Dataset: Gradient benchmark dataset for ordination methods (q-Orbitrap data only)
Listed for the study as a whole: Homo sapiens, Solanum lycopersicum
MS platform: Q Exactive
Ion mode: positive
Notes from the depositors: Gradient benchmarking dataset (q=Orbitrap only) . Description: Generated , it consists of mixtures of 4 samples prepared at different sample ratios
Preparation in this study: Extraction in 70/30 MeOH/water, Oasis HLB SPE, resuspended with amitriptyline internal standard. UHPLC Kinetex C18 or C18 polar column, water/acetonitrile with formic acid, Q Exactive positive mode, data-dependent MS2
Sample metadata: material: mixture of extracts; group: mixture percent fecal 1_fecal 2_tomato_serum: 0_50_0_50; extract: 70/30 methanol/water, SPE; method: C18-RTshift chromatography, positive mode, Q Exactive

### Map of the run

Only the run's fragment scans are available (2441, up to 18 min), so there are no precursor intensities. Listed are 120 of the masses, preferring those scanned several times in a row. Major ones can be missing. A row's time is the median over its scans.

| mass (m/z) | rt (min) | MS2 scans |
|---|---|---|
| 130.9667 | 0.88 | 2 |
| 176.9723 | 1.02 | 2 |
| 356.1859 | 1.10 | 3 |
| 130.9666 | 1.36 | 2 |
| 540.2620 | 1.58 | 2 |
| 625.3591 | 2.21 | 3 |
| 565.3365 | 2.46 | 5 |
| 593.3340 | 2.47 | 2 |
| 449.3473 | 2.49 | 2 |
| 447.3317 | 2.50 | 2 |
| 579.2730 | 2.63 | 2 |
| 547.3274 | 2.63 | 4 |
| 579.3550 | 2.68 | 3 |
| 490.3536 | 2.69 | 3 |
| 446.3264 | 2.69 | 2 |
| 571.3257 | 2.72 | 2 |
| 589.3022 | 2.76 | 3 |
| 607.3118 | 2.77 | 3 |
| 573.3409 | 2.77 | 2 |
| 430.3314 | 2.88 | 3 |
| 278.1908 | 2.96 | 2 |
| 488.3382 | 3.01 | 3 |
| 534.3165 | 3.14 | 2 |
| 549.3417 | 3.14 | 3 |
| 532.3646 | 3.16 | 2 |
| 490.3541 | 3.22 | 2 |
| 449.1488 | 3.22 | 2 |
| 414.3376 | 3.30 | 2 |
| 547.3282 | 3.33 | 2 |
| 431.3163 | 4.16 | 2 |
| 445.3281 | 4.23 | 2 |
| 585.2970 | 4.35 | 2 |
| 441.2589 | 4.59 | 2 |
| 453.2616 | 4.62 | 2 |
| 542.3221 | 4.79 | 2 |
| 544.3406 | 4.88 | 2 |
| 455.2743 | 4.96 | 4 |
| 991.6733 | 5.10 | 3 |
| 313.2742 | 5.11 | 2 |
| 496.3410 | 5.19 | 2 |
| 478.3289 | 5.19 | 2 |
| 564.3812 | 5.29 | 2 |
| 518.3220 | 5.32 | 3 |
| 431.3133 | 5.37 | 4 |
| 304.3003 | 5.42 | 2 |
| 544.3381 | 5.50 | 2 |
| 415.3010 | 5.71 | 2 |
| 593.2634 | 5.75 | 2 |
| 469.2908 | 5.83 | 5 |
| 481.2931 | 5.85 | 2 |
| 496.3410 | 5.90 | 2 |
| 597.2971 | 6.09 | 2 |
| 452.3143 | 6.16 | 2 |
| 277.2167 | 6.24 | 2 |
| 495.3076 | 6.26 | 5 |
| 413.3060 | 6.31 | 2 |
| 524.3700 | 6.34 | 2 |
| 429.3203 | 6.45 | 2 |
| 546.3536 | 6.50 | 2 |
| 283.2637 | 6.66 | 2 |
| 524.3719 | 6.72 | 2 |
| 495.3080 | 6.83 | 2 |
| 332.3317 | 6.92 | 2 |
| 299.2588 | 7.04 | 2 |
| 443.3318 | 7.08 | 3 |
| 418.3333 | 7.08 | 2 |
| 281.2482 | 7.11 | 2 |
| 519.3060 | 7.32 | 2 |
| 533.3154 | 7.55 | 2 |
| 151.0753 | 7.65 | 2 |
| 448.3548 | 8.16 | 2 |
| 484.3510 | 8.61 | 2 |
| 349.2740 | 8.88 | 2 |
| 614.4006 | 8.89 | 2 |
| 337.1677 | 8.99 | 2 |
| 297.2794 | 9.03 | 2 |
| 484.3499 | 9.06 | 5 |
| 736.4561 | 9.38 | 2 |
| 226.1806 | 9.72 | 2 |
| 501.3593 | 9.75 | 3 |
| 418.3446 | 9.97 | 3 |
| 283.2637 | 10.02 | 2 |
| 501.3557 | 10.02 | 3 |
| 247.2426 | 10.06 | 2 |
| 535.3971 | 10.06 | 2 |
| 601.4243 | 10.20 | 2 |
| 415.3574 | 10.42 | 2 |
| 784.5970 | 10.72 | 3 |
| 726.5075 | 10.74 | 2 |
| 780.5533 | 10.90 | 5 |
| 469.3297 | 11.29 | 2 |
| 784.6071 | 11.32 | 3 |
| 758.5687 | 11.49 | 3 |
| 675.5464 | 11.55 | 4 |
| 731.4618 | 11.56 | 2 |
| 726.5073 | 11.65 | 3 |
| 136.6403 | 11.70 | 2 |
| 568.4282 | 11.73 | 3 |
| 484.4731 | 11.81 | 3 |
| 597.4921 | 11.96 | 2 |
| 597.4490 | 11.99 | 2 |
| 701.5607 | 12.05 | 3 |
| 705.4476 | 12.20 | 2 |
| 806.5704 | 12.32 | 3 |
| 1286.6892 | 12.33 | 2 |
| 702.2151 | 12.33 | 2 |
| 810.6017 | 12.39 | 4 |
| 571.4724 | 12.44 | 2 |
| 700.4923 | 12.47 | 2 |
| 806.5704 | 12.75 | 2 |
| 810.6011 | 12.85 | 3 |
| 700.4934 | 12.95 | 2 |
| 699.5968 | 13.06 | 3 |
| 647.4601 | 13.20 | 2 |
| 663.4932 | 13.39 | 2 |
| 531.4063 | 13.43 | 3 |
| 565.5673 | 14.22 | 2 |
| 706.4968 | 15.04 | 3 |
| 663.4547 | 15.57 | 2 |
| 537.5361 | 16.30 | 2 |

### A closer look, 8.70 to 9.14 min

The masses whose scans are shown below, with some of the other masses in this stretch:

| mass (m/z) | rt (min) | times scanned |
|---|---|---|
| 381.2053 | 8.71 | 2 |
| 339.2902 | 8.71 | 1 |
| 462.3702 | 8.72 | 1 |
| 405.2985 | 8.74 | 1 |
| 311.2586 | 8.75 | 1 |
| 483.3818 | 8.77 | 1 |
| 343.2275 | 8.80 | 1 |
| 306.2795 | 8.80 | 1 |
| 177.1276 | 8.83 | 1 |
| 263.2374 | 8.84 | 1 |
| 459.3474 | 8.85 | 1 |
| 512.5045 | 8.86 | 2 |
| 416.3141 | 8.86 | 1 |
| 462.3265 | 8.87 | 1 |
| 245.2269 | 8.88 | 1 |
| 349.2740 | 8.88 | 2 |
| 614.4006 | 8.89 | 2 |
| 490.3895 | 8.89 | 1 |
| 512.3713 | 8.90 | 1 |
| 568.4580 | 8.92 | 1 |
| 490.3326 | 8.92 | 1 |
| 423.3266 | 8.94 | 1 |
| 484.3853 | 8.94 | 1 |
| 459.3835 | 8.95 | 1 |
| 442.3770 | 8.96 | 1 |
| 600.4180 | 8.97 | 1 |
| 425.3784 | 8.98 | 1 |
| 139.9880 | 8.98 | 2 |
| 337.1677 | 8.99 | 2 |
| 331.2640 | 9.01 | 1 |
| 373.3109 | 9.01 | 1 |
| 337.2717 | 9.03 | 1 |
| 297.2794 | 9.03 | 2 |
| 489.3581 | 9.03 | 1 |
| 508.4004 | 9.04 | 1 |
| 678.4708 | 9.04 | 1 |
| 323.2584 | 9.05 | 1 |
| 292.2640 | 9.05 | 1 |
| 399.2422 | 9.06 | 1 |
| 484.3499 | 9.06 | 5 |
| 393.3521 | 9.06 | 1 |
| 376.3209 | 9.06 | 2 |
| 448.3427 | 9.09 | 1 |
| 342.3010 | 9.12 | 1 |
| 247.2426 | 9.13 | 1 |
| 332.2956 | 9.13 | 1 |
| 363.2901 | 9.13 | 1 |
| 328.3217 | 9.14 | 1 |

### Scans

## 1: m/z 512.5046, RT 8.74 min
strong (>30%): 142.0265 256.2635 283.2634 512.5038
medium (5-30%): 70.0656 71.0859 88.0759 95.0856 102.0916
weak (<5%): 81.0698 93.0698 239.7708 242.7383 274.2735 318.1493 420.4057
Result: Ion formula C32H66NO3+; adduct and structure open.

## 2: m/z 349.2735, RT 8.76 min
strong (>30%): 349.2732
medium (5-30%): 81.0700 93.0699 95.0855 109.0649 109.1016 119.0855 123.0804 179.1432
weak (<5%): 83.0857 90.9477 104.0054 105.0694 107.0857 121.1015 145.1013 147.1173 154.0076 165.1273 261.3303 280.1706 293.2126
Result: Tentatively 12,15-Epoxy-13,14-dimethyleicosa-10,12,14-trienoic acid, CCCCCc1oc(C=CCCCCCCCCC(=O)O)c(C)c1C or a related isomer (C22H36O3, [M+H]+).
Candidates for C22H36O3 [M+H]+, with the chance of each: 0.32 12,15-Epoxy-13,14-dimethyleicosa-10,12,14-trienoic acid, CCCCCc1oc(C=CCCCCCCCCC(=O)O)c(C)c1C; 0.68 none of these

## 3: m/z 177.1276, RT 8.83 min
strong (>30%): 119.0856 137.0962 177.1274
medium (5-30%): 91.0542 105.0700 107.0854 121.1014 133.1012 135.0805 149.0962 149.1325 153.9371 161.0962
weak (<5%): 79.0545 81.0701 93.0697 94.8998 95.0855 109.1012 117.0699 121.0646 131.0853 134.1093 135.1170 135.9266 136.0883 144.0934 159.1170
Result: Ion formula C12H17O+; adduct and structure open.

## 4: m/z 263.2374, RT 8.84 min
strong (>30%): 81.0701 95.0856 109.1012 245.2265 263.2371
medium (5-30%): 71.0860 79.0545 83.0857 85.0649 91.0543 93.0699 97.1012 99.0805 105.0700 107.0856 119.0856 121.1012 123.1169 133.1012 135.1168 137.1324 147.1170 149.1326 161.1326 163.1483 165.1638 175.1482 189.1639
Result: Neutral losses: H2O to 245.2265. Tentatively the lipid FA 18:2 (C18H32O2, [M+H-H2O]+).

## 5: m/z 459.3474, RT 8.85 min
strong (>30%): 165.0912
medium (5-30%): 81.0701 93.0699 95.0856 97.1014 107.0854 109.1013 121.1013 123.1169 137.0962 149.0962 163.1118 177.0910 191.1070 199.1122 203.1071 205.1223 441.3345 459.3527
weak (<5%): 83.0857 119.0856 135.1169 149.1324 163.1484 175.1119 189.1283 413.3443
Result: Ion formula C29H47O4+; adduct and structure open.

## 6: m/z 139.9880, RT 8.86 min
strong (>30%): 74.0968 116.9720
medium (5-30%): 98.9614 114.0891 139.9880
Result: Reads as inorganic or metal-containing ion. A better scan would help confirm this.

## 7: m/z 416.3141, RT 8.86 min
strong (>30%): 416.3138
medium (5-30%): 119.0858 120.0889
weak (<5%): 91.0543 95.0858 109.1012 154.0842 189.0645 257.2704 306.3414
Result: Small ions: 119.0858 C9H11+, 109.1012 C8H13+, 95.0858 C7H11+, 91.0543 C7H7+. Formula: undetermined. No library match.

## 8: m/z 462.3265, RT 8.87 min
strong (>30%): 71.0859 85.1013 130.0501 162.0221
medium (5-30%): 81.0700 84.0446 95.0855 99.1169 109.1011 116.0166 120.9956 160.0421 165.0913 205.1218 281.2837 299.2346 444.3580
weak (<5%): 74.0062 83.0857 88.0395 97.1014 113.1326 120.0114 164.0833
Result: Small ions: 165.0913 C10H13O2+, 130.0501 C5H8NO3+, 85.1013 C6H13+, 84.0446 C4H6NO+, 71.0859 C5H11+. Often a marker: 84.0446 (glutamate or glutamine fragment); isomers are possible. Tentative formulas, best first: C24H48NO5S+, score 0.51. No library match.

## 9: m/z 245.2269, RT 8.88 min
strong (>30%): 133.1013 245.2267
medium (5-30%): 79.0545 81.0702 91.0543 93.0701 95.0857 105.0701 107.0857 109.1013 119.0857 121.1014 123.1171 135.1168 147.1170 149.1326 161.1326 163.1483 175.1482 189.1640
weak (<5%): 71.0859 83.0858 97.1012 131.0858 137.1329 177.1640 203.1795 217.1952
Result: Ion formula C18H29+; adduct and structure open.

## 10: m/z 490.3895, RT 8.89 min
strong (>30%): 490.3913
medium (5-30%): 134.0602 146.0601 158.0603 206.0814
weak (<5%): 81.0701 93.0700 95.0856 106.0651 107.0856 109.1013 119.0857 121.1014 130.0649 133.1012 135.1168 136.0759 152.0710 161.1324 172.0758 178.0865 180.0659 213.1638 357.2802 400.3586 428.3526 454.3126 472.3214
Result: Ion formula C30H52NO4+; adduct and structure open. A better scan would help confirm this.

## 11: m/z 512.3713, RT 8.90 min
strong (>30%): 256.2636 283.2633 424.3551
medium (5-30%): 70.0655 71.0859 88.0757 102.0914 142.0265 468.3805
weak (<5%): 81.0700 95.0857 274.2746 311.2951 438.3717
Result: Neutral losses: CO2 to 468.3805. Best ion formula, uncertain: C30H51NNaO4+. Another ion of the same compound would help confirm this.

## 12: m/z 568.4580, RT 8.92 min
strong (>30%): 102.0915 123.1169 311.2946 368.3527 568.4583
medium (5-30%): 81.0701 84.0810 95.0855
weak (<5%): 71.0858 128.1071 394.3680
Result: Ion C33H62NO6+, likely [M+H]+ of C33H61NO6; structure open.
Candidates for C33H61NO6 [M+H]+, with the chance of each: 0.22 CCCCCCCCCCCCCCCCCC(=O)OCCN1C(C)(C)CC(OC(=O)CCC(=O)O)CC1(C)C (in silico); 0.78 none of these

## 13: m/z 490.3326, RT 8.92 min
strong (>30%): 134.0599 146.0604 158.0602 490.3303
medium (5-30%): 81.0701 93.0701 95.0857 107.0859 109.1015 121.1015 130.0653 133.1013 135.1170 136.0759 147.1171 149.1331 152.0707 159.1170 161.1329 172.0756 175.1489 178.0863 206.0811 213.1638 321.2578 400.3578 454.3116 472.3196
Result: Best ion formula, uncertain: C32H44NO3+.

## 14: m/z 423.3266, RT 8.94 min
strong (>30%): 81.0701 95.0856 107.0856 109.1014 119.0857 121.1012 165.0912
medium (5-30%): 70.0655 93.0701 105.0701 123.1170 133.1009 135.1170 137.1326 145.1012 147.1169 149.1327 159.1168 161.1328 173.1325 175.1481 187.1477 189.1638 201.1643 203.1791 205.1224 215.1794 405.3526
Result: Small ions: 119.0857 C9H11+, 109.1014 C8H13+, 107.0856 C8H11+, 95.0856 C7H11+, 81.0701 C6H9+. Formula: undetermined. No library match.

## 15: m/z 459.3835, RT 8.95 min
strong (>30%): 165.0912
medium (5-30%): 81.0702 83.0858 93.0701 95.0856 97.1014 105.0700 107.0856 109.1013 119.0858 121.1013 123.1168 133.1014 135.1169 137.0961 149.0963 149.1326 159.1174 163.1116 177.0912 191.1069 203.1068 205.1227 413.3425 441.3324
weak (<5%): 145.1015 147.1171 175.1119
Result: Neutral losses: C2H6O to 413.3425. Ion C30H51O3+, likely [M+H]+ of C30H50O3; structure open.
Candidates for C30H50O3 [M+H]+, with the chance of each: 0.12 CC(=O)C(C)CCCC(C)CCCC(C)CCCC1(C)CCc2c(C)c(O)c(C)c(C)c2O1; 0.88 none of these

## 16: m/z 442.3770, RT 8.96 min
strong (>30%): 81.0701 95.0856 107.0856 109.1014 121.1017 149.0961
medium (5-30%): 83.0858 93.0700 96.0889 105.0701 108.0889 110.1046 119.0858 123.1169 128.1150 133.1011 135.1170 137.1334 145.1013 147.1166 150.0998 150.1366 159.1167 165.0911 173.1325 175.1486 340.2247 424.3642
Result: Ion C30H49O2+, likely [M+H]+ of C30H48O2; structure open. The selected precursor is its M+1 isotope peak.

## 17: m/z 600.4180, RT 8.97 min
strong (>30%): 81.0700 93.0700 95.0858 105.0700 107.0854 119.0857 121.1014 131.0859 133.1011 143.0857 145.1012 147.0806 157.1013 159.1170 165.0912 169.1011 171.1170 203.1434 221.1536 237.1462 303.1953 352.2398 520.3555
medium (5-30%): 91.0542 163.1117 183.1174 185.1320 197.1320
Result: Small ions: 157.1013 C12H13+, 145.1012 C11H13+, 119.0857 C9H11+, 105.0700 C8H9+, 93.0700 C7H9+. Tentative formulas, best first: C36H59NO4P+, score 0.13. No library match.

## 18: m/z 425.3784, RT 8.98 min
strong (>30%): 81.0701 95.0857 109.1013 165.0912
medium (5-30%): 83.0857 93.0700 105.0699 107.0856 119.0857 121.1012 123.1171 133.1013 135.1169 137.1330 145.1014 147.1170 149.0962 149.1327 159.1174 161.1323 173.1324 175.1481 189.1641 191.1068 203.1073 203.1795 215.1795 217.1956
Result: Ion formula C30H49O+; adduct and structure open.

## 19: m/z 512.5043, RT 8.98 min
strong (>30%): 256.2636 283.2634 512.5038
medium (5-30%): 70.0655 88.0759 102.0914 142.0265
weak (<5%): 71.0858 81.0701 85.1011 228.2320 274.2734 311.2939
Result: Ion formula C32H66NO3+; adduct and structure open.

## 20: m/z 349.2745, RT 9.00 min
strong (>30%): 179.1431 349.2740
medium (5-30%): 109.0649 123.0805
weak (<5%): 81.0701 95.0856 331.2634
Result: Ion formula C22H37O3+; adduct and structure open.

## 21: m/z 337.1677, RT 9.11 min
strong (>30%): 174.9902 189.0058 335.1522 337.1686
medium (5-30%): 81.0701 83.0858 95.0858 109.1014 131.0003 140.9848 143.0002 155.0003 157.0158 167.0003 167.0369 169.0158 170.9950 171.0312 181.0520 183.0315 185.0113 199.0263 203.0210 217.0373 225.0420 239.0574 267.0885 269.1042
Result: Reads as metal adduct ion.

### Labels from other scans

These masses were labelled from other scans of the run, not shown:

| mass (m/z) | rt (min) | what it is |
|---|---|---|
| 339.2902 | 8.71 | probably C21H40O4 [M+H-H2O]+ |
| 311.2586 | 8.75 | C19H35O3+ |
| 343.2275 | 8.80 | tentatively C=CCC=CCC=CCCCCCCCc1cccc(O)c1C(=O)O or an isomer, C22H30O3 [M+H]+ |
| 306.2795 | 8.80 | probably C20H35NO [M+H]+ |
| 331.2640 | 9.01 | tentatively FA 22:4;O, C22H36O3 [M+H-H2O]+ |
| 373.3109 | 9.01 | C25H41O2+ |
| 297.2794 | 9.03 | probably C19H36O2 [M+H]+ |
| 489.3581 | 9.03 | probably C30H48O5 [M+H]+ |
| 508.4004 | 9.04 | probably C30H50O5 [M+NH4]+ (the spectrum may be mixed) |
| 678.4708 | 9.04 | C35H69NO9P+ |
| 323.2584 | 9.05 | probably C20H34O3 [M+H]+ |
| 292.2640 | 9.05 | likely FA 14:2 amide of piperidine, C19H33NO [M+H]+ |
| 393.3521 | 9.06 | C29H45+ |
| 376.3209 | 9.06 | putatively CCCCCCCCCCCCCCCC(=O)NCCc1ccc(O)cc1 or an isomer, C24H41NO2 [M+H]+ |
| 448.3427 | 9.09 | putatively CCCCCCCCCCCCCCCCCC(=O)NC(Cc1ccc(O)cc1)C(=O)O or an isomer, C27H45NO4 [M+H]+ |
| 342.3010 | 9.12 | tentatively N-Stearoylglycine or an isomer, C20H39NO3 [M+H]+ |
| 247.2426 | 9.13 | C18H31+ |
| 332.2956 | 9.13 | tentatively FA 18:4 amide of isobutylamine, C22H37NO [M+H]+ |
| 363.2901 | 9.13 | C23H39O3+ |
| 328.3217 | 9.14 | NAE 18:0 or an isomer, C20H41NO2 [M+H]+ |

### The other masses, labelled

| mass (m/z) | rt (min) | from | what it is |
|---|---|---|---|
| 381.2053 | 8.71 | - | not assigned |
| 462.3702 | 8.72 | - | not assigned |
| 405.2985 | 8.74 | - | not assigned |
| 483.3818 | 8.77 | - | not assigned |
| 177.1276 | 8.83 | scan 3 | C12H17O+ |
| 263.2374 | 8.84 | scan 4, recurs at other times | tentatively FA 18:2, C18H32O2 [M+H-H2O]+ (perhaps background, or a peak's tail) |
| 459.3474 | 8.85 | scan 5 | C29H47O4+ |
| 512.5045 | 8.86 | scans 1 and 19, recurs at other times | C32H66NO3+ (perhaps background, or a peak's tail) |
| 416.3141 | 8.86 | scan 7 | not assigned |
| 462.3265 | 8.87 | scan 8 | not assigned |
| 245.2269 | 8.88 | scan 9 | C18H29+ |
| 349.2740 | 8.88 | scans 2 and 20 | tentatively 12,15-Epoxy-13,14-dimethyleicosa-10,12,14-trienoic acid or an isomer, C22H36O3 [M+H]+ |
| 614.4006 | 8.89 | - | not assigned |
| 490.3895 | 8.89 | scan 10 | probably C30H52NO4+ |
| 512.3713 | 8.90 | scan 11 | tentatively C30H51NNaO4+ |
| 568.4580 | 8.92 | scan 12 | probably C33H61NO6 [M+H]+ |
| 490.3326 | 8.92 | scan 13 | tentatively C32H44NO3+ |
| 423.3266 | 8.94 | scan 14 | not assigned |
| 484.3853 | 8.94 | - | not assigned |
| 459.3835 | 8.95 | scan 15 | probably C30H50O3 [M+H]+ |
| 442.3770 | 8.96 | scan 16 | perhaps an isotope peak of C30H49O2+ |
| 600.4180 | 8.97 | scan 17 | not assigned |
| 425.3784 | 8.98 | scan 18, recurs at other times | C30H49O+ (perhaps background, or a peak's tail) |
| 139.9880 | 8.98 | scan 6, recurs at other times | probably an inorganic or metal-containing ion (perhaps background, or a peak's tail) |
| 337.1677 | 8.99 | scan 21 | probably a metal adduct ion |
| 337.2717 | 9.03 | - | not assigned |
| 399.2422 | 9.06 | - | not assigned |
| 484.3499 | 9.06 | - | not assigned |